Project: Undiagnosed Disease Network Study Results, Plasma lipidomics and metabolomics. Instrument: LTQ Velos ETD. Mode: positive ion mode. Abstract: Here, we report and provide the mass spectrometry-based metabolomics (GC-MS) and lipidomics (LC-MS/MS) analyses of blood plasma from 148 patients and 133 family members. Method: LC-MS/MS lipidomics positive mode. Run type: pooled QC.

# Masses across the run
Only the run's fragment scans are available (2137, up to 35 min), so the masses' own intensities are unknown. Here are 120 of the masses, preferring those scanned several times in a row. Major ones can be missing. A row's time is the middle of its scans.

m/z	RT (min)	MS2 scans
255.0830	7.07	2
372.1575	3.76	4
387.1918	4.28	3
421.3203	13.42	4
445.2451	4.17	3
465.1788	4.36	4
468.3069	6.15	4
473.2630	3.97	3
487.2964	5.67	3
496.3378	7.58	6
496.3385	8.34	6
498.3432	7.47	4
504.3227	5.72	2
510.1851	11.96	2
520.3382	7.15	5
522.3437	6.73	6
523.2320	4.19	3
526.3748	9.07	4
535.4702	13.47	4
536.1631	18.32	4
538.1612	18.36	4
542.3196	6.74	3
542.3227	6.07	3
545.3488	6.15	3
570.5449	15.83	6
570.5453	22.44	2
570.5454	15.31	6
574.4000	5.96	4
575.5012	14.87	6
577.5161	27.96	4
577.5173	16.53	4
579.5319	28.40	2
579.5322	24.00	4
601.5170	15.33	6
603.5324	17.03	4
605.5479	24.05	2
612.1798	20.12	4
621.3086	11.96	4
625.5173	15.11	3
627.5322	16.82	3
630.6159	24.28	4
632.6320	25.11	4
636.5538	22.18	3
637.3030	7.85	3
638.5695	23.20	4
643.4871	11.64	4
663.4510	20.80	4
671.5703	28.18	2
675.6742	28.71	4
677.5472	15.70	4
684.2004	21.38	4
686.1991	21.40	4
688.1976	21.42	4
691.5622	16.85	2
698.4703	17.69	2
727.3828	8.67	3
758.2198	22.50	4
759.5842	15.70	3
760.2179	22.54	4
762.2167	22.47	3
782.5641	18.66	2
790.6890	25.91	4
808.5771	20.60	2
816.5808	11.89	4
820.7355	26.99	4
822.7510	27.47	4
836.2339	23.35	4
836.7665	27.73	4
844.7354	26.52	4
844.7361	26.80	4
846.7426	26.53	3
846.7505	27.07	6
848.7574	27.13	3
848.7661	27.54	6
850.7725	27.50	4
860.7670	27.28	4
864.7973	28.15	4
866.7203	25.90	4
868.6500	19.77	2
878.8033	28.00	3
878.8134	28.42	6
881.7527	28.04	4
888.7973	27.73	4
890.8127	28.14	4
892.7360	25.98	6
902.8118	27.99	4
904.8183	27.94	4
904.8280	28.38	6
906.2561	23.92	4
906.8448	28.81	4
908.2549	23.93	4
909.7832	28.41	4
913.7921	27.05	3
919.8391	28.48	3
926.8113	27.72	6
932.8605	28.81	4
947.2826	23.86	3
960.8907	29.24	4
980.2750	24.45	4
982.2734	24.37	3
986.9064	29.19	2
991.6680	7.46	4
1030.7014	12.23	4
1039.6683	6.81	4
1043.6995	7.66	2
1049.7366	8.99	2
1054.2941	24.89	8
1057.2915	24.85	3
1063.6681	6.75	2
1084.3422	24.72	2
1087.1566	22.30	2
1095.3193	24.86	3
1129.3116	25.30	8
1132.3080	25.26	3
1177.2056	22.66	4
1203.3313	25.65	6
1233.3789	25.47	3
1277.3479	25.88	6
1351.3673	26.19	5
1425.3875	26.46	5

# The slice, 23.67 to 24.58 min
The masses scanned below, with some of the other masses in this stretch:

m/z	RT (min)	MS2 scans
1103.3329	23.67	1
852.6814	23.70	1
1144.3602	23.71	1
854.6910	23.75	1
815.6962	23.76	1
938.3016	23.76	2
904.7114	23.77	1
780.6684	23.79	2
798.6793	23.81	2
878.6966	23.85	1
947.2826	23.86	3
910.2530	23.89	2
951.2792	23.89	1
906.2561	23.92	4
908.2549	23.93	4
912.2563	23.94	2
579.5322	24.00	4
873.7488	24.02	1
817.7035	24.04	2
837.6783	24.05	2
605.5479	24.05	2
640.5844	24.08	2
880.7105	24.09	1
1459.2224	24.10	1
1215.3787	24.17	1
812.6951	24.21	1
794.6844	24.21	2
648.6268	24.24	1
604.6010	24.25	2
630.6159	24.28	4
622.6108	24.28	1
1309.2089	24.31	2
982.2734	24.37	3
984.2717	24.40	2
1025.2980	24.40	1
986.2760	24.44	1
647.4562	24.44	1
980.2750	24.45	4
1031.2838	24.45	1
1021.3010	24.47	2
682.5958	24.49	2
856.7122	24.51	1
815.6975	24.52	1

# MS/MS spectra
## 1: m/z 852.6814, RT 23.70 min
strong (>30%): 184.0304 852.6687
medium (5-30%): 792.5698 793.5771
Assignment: Probably PC O-42:4, C50H94NO7P, as [M+H]+. This scan alone may not settle the call.

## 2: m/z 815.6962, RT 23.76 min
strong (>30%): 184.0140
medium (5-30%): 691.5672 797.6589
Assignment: Ion formula probably C47H96N2O6P+. This scan alone may not settle the call.

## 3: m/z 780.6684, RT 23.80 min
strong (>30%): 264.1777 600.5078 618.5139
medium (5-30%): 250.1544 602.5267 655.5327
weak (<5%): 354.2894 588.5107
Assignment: Ion formula C47H90NO7+; adduct and structure open. This scan alone may not settle the call. Much of the strong signal is not assigned to this ion.

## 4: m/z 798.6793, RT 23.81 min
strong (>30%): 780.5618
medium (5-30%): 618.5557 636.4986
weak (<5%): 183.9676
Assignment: Ion formula C47H92NO8+; adduct and structure open. This scan alone may not settle the call. Much of the strong signal is not assigned to this ion.

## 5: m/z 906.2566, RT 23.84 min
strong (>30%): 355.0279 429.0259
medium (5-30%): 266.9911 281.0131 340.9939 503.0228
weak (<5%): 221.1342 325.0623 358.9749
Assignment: Likely siloxane background ion. This scan alone may not settle the call.

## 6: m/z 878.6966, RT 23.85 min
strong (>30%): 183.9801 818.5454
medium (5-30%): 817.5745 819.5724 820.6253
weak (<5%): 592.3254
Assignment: Ion formula probably C52H97NO7P+. This scan alone may not settle the call.

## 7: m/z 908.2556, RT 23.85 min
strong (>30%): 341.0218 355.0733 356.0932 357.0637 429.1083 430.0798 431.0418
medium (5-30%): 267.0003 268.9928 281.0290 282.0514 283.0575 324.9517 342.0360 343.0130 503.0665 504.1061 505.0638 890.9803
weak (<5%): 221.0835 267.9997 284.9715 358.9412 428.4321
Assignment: Likely siloxane background ion. This scan alone may not settle the call.

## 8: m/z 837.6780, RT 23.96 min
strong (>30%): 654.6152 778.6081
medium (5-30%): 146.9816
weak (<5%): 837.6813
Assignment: Neutral losses: C3H9N to 778.6081. Assigned product ions: 778.6081 C44H86NNaO6P+, 146.9816 C2H5NaO4P+. Probably SM 42:1;O2, C47H95N2O6P, as [M+Na]+.

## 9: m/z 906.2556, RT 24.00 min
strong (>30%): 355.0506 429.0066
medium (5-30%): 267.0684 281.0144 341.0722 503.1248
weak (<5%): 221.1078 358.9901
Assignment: Likely siloxane background ion. This scan alone may not settle the call.

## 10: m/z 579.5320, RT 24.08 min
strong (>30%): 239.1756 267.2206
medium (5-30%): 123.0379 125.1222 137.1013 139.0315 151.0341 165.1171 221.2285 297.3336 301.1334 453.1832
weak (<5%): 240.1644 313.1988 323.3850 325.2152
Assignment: Ion formula C37H71O4+; adduct and structure open. This scan alone may not settle the call.

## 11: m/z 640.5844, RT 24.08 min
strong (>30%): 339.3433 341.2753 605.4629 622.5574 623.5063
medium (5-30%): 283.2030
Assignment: Ion formula probably C39H78NO5+. Much of the strong signal is not assigned to this ion.

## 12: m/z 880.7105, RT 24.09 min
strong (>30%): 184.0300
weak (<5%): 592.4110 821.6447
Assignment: Lipid PC O-44:4 (C52H98NO7P, [M+H]+); chains and positions are not fixed. This scan alone may not settle the call.

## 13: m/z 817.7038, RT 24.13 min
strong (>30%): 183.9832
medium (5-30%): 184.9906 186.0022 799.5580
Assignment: Ion formula probably C47H96N2O6P+. The selected precursor is its M+2 isotope peak.

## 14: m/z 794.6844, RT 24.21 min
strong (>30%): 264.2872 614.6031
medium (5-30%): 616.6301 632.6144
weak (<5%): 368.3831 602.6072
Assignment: Ion formula C48H92NO7+; adduct and structure open. This scan alone may not settle the call.

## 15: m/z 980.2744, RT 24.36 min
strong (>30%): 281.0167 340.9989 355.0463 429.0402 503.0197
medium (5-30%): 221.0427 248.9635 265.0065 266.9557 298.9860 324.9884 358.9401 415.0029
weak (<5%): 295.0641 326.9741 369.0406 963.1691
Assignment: Likely siloxane background ion. This scan alone may not settle the call.

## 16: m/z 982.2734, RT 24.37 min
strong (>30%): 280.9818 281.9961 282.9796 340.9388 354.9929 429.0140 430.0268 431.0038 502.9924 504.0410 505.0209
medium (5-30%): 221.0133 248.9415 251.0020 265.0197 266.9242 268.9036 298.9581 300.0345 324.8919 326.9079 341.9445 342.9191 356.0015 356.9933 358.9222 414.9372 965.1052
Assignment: Likely siloxane background ion. This scan alone may not settle the call.

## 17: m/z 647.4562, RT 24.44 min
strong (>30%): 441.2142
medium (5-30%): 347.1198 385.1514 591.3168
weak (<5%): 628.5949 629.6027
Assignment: Ion formula C42H64O3P+; adduct and structure open. This scan alone may not settle the call.

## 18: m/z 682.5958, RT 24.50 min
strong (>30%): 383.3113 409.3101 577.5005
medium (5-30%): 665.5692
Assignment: Neutral losses: NH3 to 665.5692. Ion formula probably C41H80NO6+. This scan alone may not settle the call. Much of the strong signal is not assigned to this ion.

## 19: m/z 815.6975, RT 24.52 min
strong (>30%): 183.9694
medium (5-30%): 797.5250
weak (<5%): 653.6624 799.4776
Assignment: Ion formula probably C47H96N2O6P+. Much of the strong signal is not assigned to this ion.

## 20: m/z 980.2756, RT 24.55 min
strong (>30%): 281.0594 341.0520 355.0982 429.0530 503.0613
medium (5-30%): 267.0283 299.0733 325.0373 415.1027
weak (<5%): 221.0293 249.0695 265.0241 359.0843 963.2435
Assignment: Ion C45H51NNaO22+, likely [M+Na]+ of C45H51NO22; structure open. This scan alone may not settle the call.

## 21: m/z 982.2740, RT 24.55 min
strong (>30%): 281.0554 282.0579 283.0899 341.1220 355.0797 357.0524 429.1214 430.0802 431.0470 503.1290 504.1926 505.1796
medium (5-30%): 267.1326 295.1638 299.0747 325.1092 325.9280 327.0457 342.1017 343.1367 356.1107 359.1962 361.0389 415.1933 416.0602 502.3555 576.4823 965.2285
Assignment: Ion formula probably C43H52NO25+. This scan alone may not settle the call.

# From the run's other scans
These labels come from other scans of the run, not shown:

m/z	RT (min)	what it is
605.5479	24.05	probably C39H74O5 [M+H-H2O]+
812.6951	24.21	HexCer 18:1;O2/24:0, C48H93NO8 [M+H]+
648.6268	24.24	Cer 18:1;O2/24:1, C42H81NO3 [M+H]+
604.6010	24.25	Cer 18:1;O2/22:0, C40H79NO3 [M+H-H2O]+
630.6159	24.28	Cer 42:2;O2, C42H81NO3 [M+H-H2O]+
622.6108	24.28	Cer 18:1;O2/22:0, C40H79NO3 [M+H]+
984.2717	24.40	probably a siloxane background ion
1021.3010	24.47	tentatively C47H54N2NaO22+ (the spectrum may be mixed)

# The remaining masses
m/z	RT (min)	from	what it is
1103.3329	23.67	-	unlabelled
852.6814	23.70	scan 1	likely PC O-42:4, C50H94NO7P [M+H]+
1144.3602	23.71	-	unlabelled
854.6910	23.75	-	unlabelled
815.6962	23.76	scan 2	tentatively C47H96N2O6P+
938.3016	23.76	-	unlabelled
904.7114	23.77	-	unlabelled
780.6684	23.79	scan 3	probably C47H90NO7+ (the spectrum may be mixed)
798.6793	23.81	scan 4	probably C47H92NO8+ (the spectrum may be mixed)
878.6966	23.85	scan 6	tentatively C52H97NO7P+
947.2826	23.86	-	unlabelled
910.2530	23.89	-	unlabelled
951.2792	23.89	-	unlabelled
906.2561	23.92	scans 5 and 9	probably a siloxane background ion
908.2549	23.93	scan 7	probably a siloxane background ion
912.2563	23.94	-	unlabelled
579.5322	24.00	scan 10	probably C37H71O4+
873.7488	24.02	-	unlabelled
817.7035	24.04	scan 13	perhaps an isotope peak of C47H96N2O6P+
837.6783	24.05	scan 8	likely SM 42:1;O2, C47H95N2O6P [M+Na]+
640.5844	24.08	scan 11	tentatively C39H78NO5+ (the spectrum may be mixed)
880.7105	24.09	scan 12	likely PC O-44:4, C52H98NO7P [M+H]+
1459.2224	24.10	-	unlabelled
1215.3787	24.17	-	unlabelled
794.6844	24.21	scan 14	probably C48H92NO7+
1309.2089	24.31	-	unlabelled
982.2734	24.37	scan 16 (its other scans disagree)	probably a siloxane background ion
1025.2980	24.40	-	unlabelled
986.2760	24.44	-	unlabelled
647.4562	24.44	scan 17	probably C42H64O3P+
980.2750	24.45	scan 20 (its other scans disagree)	probably C45H51NO22 [M+Na]+
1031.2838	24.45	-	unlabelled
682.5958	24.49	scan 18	tentatively C41H80NO6+ (the spectrum may be mixed)
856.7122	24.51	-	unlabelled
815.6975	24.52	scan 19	tentatively C47H96N2O6P+ (the spectrum may be mixed)